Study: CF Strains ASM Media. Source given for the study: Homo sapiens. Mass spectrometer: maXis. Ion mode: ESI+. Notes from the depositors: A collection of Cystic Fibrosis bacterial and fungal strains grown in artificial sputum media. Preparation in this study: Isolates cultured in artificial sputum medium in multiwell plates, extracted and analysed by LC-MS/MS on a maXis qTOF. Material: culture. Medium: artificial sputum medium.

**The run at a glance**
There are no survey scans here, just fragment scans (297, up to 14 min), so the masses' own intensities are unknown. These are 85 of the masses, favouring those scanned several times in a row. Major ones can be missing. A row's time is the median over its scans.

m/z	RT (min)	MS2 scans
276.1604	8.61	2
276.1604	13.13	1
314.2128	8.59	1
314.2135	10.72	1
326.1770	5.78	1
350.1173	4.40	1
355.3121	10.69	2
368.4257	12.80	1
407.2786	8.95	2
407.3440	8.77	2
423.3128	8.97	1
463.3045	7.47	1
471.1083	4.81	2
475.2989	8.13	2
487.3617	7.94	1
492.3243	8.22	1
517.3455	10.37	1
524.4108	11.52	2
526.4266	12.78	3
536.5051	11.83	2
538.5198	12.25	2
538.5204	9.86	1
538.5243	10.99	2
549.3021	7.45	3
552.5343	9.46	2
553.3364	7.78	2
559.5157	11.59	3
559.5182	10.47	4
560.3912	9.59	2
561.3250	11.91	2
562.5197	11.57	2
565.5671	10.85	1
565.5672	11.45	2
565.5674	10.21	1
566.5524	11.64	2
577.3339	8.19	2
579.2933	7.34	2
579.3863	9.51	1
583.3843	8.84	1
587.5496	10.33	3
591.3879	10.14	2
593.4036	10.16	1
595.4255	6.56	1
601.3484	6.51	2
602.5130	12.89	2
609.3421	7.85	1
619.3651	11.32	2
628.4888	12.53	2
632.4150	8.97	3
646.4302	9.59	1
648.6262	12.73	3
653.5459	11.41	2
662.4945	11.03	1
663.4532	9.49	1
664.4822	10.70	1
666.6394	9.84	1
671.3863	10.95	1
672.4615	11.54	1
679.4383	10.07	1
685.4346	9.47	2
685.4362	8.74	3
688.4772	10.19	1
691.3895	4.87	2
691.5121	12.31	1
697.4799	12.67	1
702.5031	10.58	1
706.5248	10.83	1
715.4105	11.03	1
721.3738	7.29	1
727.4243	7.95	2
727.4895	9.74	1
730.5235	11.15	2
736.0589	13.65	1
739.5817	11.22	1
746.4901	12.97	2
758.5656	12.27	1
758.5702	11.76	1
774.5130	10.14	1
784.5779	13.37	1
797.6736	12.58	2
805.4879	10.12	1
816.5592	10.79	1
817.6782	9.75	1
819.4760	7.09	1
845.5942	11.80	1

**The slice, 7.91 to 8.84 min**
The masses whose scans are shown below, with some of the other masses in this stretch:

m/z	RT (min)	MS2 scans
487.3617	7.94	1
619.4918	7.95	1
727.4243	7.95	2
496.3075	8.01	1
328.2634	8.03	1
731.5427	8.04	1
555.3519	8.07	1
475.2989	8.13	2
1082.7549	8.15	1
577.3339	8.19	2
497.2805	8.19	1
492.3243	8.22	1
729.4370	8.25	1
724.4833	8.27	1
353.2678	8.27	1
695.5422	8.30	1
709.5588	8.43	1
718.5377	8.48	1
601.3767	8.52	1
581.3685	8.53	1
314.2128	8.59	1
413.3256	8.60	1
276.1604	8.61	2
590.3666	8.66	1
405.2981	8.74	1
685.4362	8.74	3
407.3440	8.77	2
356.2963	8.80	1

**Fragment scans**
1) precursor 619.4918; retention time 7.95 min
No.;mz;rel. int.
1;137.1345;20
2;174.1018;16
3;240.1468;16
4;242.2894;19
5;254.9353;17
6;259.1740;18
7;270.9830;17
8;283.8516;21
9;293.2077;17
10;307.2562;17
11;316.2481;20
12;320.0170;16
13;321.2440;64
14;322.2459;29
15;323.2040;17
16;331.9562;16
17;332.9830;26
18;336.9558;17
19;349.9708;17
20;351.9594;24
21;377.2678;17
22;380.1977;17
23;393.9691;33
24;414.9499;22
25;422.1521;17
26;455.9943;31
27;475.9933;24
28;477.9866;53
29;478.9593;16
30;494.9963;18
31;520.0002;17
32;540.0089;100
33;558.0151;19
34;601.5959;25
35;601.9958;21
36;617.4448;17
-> Best ion formula, uncertain: C36H68NaO6+. A better scan would help confirm this. Some main peaks are unassigned, so the spectrum may be mixed.

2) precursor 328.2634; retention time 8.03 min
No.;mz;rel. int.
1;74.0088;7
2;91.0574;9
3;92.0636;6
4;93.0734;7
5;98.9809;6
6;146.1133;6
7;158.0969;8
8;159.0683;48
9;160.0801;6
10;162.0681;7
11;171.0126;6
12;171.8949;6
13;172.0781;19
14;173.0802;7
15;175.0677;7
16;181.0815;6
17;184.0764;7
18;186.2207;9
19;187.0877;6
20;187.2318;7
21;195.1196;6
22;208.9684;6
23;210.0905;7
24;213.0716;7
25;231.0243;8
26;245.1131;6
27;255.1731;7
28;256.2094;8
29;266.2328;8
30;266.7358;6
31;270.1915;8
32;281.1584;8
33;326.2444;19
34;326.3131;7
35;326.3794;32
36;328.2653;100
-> Best ion formula, uncertain: C22H34NO+.

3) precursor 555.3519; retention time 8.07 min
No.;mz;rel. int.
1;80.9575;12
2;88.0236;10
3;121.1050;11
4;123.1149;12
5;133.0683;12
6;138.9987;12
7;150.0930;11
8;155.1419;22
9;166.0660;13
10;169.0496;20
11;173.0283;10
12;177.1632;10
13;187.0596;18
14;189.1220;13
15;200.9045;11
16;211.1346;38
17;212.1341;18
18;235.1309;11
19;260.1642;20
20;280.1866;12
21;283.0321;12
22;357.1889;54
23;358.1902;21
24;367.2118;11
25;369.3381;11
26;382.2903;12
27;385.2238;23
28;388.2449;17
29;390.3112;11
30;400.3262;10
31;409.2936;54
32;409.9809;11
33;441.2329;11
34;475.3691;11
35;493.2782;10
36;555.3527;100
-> Tentatively CCCCCCCCCC(CC(=O)O)OC(=O)CC(CCCCCCC)OC1OC(C)C(O)C(O)C1O or a related isomer (C28H52O9, [M+Na]+). A better scan would help confirm this.
Assigned peaks:
- 555.3527 C28H52NaO9+ (precursor)
- 409.2936 C22H42NaO5+
- 385.2238 C20H33O7+
- 369.3381 C23H45O3+
- 367.2118 C18H32NaO6+
- 235.1309 C12H20NaO3+
- 211.1346 C12H19O3+
- 187.0596 C8H11O5+
- 177.1632 C13H21+
- 169.0496 C8H9O4+
- 155.1419 C10H19O+
Structure candidates for C28H52O9 [M+Na]+, most likely first:
- 0.36 CCCCCCCCCC(CC(=O)O)OC(=O)CC(CCCCCCC)OC1OC(C)C(O)C(O)C1O
- 0.13 CCCCCCCCCC(CC(=O)OC(CCCCCCC)CC(=O)O)OC1OC(C)C(O)C(O)C1O
- 0.51 other

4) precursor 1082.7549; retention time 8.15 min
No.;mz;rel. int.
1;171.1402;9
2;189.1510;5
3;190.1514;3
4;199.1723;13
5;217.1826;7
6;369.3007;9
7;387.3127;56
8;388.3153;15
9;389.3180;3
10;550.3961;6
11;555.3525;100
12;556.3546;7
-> Comes out with scan 3, and the two masses fit one molecule, C28H52O9, as [M+Na]+ there and [2M+NH4]+ here. So this ion is probably C56H108NO18+.

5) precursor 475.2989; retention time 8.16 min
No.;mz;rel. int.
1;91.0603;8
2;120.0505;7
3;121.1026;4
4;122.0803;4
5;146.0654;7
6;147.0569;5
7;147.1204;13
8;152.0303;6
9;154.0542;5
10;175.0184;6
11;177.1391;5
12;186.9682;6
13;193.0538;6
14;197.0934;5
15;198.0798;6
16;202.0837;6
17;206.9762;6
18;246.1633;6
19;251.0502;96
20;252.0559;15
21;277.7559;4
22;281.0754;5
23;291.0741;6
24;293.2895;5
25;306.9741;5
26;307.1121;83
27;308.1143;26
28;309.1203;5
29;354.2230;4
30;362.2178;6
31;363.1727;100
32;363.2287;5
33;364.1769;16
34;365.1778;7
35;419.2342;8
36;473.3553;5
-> Tentatively bis(2,4-ditert-butylphenyl) hydrogen phosphate, CC(C)(C)c1ccc(OP(=O)(O)Oc2ccc(C(C)(C)C)cc2C(C)(C)C)c(C(C)(C)C)c1 (C28H43O4P, [M+H]+).
Assigned peaks:
- 419.2342 C24H36O4P+
- 363.1727 C20H28O4P+
- 307.1121 C16H20O4P+
- 197.0934 C7H18O4P+
Structure candidates for C28H43O4P [M+H]+, most likely first:
- 0.66 bis(2,4-ditert-butylphenyl) hydrogen phosphate, CC(C)(C)c1ccc(OP(=O)(O)Oc2ccc(C(C)(C)C)cc2C(C)(C)C)c(C(C)(C)C)c1
- 0.34 other

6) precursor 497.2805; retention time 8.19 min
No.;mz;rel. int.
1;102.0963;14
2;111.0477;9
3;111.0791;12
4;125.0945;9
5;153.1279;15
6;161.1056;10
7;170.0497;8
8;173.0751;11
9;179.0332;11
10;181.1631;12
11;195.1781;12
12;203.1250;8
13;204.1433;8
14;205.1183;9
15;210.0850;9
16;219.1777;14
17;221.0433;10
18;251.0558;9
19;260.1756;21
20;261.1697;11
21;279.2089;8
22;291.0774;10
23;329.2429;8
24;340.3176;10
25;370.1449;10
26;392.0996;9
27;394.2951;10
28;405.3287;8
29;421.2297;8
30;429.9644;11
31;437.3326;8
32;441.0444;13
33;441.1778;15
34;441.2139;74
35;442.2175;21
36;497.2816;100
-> Comes out with scan 5, and together they fit one molecule, C28H43O4P, as [M+H]+ there and [M+Na]+ here. So this ion is probably C28H43NaO4P+.

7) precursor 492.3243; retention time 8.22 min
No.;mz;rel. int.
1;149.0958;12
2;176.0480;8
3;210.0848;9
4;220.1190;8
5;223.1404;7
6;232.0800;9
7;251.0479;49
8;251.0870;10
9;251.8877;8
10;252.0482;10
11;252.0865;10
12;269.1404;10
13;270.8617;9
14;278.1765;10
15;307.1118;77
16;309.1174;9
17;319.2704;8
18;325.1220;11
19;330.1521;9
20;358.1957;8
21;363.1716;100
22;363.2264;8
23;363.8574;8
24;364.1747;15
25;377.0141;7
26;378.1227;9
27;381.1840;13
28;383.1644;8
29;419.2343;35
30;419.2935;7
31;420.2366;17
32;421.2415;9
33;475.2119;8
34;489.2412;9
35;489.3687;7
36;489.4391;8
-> Best ion formula, uncertain: C28H47NO4P+. This ion alone may not settle the call.
Assigned peaks:
- 419.2343 C24H36O4P+
- 363.1716 C20H28O4P+
- 307.1118 C16H20O4P+
- 176.0480 C6H11NO3P+
- 149.0958 C10H13O+

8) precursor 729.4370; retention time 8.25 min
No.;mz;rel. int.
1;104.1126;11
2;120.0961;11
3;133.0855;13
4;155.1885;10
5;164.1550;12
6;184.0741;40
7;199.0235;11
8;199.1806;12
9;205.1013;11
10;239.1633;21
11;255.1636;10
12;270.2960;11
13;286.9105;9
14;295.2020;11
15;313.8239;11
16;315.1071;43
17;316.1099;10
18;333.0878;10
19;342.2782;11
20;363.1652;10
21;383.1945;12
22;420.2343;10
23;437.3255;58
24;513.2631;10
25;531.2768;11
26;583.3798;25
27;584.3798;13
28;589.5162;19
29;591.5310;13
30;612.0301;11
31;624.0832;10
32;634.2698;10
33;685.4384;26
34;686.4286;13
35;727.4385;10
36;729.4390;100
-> Mass differences fit HNCO to 686.4286, C6H10O4 to 583.3798.

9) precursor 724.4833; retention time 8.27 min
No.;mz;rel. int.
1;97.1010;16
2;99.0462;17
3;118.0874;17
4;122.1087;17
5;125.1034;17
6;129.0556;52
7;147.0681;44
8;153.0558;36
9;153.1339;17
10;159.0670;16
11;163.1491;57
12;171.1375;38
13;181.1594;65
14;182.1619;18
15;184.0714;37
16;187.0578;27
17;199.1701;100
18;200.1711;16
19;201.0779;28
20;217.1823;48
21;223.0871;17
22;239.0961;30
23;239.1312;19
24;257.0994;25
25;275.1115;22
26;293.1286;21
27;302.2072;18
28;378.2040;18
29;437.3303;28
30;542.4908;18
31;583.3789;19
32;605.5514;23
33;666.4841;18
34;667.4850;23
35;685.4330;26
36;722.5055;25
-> Small ions: 163.1491 C12H19+, 118.0874 C5H12NO2+, 97.1010 C7H13+.

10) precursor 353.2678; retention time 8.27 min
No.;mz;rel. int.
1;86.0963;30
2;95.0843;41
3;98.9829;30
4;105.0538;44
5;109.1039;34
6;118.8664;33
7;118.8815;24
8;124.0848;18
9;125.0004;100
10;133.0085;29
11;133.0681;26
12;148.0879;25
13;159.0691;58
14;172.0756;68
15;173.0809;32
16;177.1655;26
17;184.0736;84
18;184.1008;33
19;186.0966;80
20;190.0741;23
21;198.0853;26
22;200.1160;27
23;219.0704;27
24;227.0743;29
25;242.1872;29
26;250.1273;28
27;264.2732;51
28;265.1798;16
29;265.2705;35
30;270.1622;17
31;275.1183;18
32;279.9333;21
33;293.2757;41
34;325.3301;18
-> Small ions: 105.0538 C4H9O3+, 86.0963 C5H12N+.

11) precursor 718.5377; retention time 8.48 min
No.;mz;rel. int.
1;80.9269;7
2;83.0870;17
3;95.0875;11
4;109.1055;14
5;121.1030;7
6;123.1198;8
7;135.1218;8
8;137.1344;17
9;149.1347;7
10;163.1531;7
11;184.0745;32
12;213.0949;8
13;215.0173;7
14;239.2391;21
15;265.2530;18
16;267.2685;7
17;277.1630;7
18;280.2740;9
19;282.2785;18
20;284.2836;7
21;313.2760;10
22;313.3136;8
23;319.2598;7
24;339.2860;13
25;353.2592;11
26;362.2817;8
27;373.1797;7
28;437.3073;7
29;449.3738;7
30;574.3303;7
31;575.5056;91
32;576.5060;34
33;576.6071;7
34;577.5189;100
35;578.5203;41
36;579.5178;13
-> Composition C39H77NO8P+; not identified further.
Assigned peaks:
- 577.5189 C37H69O4+
- 575.5056 C37H67O4+
- 449.3738 C25H54O4P+
- 282.2785 C18H36NO+
- 267.2685 C18H35O+
- 265.2530 C18H33O+

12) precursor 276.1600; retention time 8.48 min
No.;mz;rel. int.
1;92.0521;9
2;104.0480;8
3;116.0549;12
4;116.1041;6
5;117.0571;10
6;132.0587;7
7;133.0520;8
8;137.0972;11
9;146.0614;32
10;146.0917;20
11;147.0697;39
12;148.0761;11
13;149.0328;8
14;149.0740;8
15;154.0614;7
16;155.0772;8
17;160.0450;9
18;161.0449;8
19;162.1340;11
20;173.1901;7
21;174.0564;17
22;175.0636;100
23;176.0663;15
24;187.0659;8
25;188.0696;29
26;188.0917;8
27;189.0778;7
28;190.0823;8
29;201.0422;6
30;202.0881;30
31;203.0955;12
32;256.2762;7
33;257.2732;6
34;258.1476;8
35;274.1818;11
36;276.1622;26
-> C16H22NO3+; most likely C16H21NO3 as [M+H]+. No structure assigned.
Assigned peaks:
- 276.1622 C16H22NO3+ (precursor)
- 258.1476 C16H20NO2+
- 188.0696 C11H10NO2+
- 174.0564 C10H8NO2+
- 146.0614 C9H8NO+
- 137.0972 C9H13O+
Structure candidates for C16H21NO3 [M+H]+, most likely first:
- 0.11 3-hydroxy-2-(7-hydroxyheptyl)-1H-quinolin-4-one, OCCCCCCCc1nc2ccccc2c(O)c1O (in silico)
- 0.89 other

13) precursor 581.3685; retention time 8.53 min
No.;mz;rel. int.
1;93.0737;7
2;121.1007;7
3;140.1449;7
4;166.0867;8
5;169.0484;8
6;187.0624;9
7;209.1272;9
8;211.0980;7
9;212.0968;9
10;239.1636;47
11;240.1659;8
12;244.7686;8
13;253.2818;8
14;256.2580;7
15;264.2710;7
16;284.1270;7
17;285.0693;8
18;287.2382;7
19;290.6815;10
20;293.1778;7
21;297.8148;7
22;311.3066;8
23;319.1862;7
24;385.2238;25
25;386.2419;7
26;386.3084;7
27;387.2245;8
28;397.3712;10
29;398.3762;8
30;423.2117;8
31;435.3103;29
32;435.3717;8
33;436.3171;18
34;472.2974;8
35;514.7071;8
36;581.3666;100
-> Mass differences fit C6H10O4 to 435.3103.

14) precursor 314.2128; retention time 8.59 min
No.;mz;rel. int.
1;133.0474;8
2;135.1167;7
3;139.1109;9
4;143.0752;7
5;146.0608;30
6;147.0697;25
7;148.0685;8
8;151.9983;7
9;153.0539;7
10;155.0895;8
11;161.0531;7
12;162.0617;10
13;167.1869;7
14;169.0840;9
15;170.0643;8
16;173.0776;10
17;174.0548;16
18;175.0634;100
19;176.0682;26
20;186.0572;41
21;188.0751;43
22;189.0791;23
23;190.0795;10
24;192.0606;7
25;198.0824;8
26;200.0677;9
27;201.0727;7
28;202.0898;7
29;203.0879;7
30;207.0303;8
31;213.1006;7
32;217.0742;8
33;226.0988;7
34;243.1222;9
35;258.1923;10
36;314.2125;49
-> C20H28NO2+; most likely C20H27NO2 as [M+H]+. No structure assigned.
Assigned peaks:
- 314.2125 C20H28NO2+ (precursor)
- 174.0548 C10H8NO2+
- 146.0608 C9H8NO+
- 139.1109 C9H15O+
- 135.1167 C10H15+
Structure candidates for C20H27NO2 [M+H]+, most likely first:
- 0.15 1-hydroxy-2-[(Z)-undec-4-enyl]quinolin-4-one, CCCCCCC=CCCCc1cc(=O)c2ccccc2n1O
- 0.85 other

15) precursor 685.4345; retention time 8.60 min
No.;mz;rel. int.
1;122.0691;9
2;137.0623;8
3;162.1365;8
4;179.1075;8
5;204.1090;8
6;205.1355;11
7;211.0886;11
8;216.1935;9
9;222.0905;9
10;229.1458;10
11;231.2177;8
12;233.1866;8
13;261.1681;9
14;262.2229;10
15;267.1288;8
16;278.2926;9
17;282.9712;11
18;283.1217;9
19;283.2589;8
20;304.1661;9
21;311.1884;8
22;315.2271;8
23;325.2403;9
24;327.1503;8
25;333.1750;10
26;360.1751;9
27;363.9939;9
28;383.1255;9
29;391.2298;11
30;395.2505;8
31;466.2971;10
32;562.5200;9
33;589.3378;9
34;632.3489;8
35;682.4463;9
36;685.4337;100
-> Best ion formula, uncertain: C42H63NaO4P+. This ion alone may not settle the call.

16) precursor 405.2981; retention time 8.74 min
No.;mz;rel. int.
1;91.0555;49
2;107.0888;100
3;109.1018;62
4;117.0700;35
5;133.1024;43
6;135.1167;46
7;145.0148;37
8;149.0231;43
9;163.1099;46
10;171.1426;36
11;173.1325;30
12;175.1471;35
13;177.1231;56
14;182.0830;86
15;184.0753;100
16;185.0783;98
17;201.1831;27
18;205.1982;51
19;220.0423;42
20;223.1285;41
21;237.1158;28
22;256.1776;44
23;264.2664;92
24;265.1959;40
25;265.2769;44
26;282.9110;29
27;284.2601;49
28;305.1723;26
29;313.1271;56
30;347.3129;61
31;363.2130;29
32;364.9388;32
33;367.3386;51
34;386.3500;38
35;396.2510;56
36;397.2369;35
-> Small ions: 173.1325 C13H17+, 135.1167 C10H15+, 133.1024 C10H13+, 117.0700 C9H9+, 109.1018 C8H13+, 91.0555 C7H7+. Commonly read as 91.0555 (benzyl or tropylium), though other structures fit.

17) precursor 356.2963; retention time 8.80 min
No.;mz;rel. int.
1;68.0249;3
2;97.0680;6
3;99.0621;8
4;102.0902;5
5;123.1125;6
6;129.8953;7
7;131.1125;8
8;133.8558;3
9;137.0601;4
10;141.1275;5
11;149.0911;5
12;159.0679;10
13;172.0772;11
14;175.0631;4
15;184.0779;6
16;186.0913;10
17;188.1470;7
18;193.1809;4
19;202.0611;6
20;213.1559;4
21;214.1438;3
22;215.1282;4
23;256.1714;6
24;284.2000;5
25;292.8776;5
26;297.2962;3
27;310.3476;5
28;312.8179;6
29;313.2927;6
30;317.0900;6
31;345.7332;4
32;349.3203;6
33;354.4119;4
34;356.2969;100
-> Best ion formula, uncertain: C24H38NO+. A better scan would help confirm this.

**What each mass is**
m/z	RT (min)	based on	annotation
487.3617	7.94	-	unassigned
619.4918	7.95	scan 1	tentatively C36H68NaO6+ (the spectrum may be mixed)
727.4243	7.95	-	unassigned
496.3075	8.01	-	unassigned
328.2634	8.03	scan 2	tentatively C22H34NO+
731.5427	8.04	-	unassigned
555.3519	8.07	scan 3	tentatively CCCCCCCCCC(CC(=O)O)OC(=O)CC(CCCCCCC)OC1OC(C)C(O)C(O)C1O or an isomer, C28H52O9 [M+Na]+
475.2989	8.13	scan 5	tentatively bis(2,4-ditert-butylphenyl) hydrogen phosphate, C28H43O4P [M+H]+, usually a lab contaminant
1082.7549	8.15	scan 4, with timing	probably [2M+NH4]+ of the molecule that gives 555.3519 (C28H52O9)
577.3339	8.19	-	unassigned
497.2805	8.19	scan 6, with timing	probably [M+Na]+ of the molecule that gives 475.2989 (C28H43O4P), usually a lab contaminant
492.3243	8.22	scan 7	tentatively C28H47NO4P+
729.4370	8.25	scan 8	unassigned
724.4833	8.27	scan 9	unassigned
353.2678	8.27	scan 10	unassigned
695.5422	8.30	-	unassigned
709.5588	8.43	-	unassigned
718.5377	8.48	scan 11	C39H77NO8P+
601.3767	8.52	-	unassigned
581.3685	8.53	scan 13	unassigned
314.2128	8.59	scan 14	probably C20H27NO2 [M+H]+
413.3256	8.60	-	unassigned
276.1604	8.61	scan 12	probably C16H21NO3 [M+H]+
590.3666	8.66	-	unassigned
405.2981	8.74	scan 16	unassigned
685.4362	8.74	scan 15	tentatively C42H63NaO4P+
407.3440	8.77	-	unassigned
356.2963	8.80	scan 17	tentatively C24H38NO+

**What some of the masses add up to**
- At 8.07 min, 2 masses probably come from one molecule, tentatively CCCCCCCCCC(CC(=O)O)OC(=O)CC(CCCCCCC)OC1OC(C)C(O)C(O)C1O or an isomer (C28H52O9): 555.3519 [M+Na]+ and 1082.7549 [2M+NH4]+.
- At 8.13 min, 2 masses probably come from one molecule, tentatively bis(2,4-ditert-butylphenyl) hydrogen phosphate (C28H43O4P), usually a lab contaminant: 475.2989 [M+H]+ and 497.2805 [M+Na]+.